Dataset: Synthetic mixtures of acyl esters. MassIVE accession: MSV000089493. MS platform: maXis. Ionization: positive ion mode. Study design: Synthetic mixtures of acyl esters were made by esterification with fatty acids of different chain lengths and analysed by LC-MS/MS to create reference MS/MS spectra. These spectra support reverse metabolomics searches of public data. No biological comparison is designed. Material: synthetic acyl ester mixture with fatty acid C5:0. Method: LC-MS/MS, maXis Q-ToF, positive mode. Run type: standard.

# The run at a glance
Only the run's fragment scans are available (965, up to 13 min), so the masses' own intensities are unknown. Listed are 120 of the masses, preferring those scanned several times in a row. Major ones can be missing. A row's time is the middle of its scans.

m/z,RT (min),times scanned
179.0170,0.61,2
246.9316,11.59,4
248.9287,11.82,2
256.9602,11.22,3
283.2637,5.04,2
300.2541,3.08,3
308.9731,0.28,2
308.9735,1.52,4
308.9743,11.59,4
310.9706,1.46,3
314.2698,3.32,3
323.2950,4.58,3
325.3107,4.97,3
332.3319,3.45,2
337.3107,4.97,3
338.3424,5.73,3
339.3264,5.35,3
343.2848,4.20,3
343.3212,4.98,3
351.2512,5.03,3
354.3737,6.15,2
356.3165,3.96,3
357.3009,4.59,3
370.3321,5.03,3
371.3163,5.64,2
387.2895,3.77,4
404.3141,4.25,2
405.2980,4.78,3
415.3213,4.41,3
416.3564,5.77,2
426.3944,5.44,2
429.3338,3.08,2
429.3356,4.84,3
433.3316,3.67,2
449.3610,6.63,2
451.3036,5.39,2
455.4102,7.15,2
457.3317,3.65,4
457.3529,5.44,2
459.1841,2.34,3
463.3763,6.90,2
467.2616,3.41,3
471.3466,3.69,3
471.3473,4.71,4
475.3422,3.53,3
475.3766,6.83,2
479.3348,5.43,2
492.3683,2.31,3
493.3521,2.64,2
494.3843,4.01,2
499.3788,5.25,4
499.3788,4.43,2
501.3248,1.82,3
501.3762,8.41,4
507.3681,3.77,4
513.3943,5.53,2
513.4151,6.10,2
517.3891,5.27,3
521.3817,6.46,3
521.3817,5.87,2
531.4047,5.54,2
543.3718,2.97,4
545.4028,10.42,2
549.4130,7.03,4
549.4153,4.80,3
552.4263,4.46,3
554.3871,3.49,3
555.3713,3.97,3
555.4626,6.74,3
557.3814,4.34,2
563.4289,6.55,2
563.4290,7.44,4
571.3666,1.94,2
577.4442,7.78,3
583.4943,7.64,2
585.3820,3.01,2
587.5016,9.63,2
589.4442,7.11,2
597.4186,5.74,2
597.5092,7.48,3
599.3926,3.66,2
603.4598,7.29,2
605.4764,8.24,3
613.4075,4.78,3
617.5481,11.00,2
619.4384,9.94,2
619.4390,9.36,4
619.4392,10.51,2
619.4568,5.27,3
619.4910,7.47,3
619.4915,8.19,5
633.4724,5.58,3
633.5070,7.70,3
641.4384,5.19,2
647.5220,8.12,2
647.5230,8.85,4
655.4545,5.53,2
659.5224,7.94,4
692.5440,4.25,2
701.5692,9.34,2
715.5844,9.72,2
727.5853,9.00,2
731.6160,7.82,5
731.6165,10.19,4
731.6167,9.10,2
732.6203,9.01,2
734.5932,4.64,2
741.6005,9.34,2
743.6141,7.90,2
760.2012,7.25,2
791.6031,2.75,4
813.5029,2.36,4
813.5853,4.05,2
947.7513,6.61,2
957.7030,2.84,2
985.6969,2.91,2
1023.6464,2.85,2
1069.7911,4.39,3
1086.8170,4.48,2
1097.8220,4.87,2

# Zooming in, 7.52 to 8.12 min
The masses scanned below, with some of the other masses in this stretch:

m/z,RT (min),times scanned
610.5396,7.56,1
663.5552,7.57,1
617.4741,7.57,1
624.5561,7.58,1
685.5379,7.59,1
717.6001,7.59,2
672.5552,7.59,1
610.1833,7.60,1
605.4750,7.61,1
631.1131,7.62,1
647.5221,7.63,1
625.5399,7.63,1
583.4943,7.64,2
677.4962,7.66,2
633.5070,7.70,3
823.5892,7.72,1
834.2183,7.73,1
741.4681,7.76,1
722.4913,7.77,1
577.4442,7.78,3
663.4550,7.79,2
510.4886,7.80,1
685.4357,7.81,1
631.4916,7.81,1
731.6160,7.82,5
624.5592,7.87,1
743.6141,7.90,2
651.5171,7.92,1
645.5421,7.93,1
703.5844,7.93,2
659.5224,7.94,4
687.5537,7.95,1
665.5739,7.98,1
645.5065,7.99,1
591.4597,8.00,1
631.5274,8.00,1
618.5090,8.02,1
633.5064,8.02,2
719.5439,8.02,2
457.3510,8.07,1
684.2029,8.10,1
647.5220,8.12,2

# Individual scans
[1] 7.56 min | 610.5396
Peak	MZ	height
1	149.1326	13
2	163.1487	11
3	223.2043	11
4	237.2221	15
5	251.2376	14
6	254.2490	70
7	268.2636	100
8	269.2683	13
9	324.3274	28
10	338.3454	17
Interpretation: Ion formula probably C37H72NO5+.

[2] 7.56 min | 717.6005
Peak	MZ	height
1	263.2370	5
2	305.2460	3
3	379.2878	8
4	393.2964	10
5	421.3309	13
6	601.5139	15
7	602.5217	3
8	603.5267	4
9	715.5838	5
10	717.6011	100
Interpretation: Ion formula probably C43H82NaO6+.
Annotated peaks:
  263.2370 C18H31O+
  305.2460 C20H33O2+
  393.2964 C22H42NaO4+
  421.3309 C26H45O4+
  601.5139 C37H70NaO4+
  717.6011 C43H82NaO6+ precursor

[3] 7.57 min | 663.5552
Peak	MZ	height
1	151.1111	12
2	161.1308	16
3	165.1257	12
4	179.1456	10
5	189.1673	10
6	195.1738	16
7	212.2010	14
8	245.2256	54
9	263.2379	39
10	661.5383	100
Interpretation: Ion formula probably C41H75O6+.

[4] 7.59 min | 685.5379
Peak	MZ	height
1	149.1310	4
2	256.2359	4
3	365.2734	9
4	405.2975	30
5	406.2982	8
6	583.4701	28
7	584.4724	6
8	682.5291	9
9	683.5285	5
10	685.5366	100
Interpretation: Ion formula probably C41H74NaO6+. This ion alone may not settle the call. Estimated probability 0.69.

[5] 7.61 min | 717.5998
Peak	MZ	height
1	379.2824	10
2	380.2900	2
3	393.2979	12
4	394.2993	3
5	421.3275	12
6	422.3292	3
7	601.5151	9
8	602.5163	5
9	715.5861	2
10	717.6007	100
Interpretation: Ion formula probably C43H82NaO6+.
Annotated peaks:
  421.3275 C24H46NaO4+
  601.5151 C37H70NaO4+
  717.6007 C43H82NaO6+ precursor

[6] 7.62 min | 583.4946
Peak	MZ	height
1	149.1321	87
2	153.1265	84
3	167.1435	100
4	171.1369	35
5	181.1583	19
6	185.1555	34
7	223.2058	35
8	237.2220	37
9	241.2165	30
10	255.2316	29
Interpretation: Ion C35H67O6+, likely [M+H]+ of C35H66O6; structure open. Estimated probability 0.94.
Annotated peaks:
  149.1321 C11H17+
  153.1265 C10H17O+
  167.1435 C11H19O+
  171.1369 C10H19O2+
  181.1583 C12H21O+
  223.2058 C15H27O+
  237.2220 C16H29O+
  241.2165 C15H29O2+
  255.2316 C16H31O2+

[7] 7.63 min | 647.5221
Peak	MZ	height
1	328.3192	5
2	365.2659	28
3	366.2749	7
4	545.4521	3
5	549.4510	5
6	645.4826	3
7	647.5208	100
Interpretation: Ion formula probably C38H72NaO6+. Estimated probability 0.68.
Annotated peaks:
  365.2659 C20H38NaO4+
  545.4521 C33H62NaO4+
  549.4510 C34H61O5+
  647.5208 C38H72NaO6+ precursor

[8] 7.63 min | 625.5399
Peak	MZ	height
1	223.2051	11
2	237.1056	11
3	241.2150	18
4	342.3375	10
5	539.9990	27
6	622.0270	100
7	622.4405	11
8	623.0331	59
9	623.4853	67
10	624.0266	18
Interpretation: Ion formula probably C38H73O6+. A better scan would help confirm this. Much of the strong signal is not assigned to this ion.

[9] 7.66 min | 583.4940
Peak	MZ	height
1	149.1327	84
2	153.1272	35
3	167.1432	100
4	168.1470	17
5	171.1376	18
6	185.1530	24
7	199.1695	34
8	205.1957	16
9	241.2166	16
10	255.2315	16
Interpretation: Ion C35H67O6+, likely [M+H]+ of C35H66O6; structure open. Estimated probability 0.94.
Annotated peaks:
  149.1327 C11H17+
  153.1272 C10H17O+
  167.1432 C11H19O+
  171.1376 C10H19O2+
  185.1530 C11H21O2+
  199.1695 C12H23O2+
  205.1957 C15H25+
  241.2166 C15H29O2+
  255.2315 C16H31O2+

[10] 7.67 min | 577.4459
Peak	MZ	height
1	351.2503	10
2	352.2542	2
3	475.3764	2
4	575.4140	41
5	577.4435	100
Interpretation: Ion formula probably C33H62NaO6+. A better scan would help confirm this.

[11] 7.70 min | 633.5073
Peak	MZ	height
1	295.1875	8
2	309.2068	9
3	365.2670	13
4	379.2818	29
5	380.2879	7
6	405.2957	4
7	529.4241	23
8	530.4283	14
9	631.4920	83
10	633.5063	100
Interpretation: Ion formula probably C37H70NaO6+.

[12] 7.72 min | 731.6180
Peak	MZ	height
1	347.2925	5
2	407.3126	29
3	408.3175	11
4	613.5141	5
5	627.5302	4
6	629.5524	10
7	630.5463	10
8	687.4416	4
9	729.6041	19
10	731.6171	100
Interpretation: Ion formula probably C44H84NaO6+. A better scan would help confirm this.

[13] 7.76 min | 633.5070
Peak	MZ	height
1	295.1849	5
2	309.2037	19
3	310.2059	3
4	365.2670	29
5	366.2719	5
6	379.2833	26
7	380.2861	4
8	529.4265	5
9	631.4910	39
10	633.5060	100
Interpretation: Ion formula probably C37H70NaO6+. Estimated probability 0.58.
Annotated peaks:
  309.2037 C16H30NaO4+
  379.2833 C23H39O4+
  633.5060 C37H70NaO6+ precursor

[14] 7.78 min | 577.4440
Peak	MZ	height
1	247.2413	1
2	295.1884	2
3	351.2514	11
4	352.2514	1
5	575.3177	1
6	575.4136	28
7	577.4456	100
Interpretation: Ion formula probably C33H62NaO6+. A better scan would help confirm this.

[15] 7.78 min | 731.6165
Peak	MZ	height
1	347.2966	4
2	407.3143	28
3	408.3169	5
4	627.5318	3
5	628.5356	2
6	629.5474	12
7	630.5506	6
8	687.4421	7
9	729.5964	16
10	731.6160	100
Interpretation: Ion formula probably C44H84NaO6+. A better scan would help confirm this. Estimated probability 0.78.

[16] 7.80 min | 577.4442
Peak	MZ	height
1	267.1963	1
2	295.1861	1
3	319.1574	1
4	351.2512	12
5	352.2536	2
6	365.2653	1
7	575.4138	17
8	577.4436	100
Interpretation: Ion formula probably C33H62NaO6+. A better scan would help confirm this.

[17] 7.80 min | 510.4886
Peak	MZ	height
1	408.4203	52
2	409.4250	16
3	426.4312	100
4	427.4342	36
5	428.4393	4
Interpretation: Ion formula probably C32H64NO3+. Estimated probability 0.83.
Annotated peaks:
  408.4203 C27H54NO+
  426.4312 C27H56NO2+

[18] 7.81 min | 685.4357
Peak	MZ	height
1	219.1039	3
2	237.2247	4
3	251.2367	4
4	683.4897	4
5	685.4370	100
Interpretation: Composition C42H63NaO4P+; not identified further. This ion alone may not settle the call.

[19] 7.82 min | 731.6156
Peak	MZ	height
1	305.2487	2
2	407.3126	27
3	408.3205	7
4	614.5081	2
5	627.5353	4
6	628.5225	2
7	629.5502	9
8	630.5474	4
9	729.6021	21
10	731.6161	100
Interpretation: Ion formula probably C44H84NaO6+. A better scan would help confirm this. Estimated probability 0.73.
Annotated peaks:
  407.3126 C23H44NaO4+
  629.5502 C41H73O4+
  731.6161 C44H84NaO6+ precursor

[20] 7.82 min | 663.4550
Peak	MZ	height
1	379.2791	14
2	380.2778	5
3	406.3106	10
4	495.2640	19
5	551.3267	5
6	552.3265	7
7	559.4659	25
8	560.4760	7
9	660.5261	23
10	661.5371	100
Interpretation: Ion formula probably C42H64O4P+. A better scan would help confirm this.

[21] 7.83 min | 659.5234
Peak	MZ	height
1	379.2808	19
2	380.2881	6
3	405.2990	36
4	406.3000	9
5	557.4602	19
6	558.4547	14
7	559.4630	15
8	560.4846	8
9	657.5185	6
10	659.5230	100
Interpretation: Ion formula probably C39H72NaO6+.

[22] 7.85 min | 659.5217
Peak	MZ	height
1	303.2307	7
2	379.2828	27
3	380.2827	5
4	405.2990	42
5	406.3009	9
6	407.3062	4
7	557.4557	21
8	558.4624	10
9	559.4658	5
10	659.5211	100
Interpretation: Ion formula probably C39H72NaO6+.
Annotated peaks:
  303.2307 C20H31O2+
  405.2990 C25H41O4+
  659.5211 C39H72NaO6+ precursor

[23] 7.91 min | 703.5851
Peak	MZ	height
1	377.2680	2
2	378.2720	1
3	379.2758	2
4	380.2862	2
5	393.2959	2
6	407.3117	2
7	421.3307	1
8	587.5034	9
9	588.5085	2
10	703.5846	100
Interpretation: Ion formula probably C42H80NaO6+. A better scan would help confirm this.

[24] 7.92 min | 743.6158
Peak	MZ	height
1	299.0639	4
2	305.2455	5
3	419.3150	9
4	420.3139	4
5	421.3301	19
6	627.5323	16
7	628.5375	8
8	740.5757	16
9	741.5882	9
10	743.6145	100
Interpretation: Ion formula probably C45H84NaO6+.

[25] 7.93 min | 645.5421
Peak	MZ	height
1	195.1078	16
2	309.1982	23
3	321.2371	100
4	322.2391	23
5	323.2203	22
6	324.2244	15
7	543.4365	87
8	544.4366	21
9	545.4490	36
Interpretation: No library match. Formula candidates: C36H73N2O7+ 0.26.

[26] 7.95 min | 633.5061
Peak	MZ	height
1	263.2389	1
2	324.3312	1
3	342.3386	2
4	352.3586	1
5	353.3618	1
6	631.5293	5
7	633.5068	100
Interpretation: Ion formula probably C37H70NaO6+. A better scan would help confirm this.

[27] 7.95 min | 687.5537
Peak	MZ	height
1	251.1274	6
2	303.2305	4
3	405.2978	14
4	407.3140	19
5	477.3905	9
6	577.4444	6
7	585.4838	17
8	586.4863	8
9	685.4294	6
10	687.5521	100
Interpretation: Ion formula probably C41H76NaO6+. A better scan would help confirm this. Estimated probability 0.71.
Annotated peaks:
  251.1274 C14H19O4+
  303.2305 C20H31O2+
  477.3905 C28H54NaO4+
  687.5521 C41H76NaO6+ precursor

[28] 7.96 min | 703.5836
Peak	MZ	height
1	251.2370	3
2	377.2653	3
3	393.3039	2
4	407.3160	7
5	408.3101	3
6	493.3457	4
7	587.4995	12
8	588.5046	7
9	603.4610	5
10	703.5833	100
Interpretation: Ion formula probably C42H80NaO6+. A better scan would help confirm this. Estimated probability 0.69.
Annotated peaks:
  251.2370 C17H31O+
  377.2653 C21H38NaO4+
  407.3160 C25H43O4+
  587.4995 C36H68NaO4+
  603.4610 C35H64NaO6+
  703.5833 C42H80NaO6+ precursor

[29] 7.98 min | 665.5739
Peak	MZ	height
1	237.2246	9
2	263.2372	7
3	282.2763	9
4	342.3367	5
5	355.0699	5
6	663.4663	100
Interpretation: Ion formula probably C41H77O6+. This ion alone may not settle the call. Much of the strong signal is not assigned to this ion.

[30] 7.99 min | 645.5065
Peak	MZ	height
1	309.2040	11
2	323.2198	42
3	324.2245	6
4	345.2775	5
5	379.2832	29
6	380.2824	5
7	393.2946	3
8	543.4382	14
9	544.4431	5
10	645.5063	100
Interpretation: Ion formula probably C38H70NaO6+. A better scan would help confirm this. Estimated probability 0.78.
Annotated peaks:
  345.2775 C23H37O2+
  379.2832 C23H39O4+
  645.5063 C38H70NaO6+ precursor

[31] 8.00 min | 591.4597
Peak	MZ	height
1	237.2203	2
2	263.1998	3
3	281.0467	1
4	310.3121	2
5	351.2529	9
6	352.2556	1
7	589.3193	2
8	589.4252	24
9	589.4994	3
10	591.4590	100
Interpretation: Ion formula probably C34H64NaO6+. A better scan would help confirm this.

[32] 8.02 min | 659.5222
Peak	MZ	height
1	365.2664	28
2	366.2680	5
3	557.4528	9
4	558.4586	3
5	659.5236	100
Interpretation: Ion formula probably C39H72NaO6+.

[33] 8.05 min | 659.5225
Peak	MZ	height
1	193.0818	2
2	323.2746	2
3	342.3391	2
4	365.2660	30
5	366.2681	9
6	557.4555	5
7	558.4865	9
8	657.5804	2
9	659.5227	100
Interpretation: Ion formula probably C39H72NaO6+. A better scan would help confirm this. Estimated probability 0.79.
Annotated peaks:
  365.2660 C20H38NaO4+
  659.5227 C39H72NaO6+ precursor

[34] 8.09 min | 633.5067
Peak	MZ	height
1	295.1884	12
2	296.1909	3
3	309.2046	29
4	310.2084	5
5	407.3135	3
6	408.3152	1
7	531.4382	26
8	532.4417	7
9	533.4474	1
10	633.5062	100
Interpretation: Ion formula probably C37H70NaO6+.
Annotated peaks:
  295.1884 C15H28NaO4+
  309.2046 C18H29O4+
  633.5062 C37H70NaO6+ precursor

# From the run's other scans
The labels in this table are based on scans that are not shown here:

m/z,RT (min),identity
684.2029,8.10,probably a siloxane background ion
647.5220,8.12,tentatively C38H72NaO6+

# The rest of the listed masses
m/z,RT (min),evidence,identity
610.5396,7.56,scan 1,tentatively C37H72NO5+
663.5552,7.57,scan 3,tentatively C41H75O6+
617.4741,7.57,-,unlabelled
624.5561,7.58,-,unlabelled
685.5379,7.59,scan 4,tentatively C41H74NaO6+
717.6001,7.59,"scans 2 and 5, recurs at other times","tentatively C43H82NaO6+ (perhaps background, or a peak's tail)"
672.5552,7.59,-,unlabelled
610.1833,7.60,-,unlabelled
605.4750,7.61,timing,probably [M+Na]+ of the molecule that gives 583.4943 (C35H66O6)
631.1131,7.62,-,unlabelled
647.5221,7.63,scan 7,tentatively C38H72NaO6+
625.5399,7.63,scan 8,tentatively C38H73O6+ (the spectrum may be mixed)
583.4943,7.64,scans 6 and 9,probably C35H66O6 [M+H]+
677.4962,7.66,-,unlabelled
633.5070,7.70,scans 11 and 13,tentatively C37H70NaO6+
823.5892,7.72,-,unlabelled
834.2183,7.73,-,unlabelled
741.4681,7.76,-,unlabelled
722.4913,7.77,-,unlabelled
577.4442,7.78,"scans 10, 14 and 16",tentatively C33H62NaO6+
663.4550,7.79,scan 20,tentatively C42H64O4P+
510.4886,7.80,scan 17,tentatively C32H64NO3+
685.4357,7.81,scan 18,probably C42H63NaO4P+
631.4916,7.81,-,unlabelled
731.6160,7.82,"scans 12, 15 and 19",tentatively C44H84NaO6+
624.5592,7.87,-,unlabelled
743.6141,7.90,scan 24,tentatively C45H84NaO6+
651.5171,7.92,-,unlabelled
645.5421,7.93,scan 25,unlabelled
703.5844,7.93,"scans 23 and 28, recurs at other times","tentatively C42H80NaO6+ (perhaps background, or a peak's tail)"
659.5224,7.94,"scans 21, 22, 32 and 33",tentatively C39H72NaO6+
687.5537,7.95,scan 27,tentatively C41H76NaO6+
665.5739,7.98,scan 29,tentatively C41H77O6+ (the spectrum may be mixed)
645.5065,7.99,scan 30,tentatively C38H70NaO6+
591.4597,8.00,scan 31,tentatively C34H64NaO6+
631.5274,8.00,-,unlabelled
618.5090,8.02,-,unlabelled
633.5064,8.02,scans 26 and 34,tentatively C37H70NaO6+
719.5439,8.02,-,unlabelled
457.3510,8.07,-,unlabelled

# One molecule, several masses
- At 7.64 min, 2 masses probably come from one molecule, C35H66O6: 583.4943 [M+H]+ and 605.4750 [M+Na]+.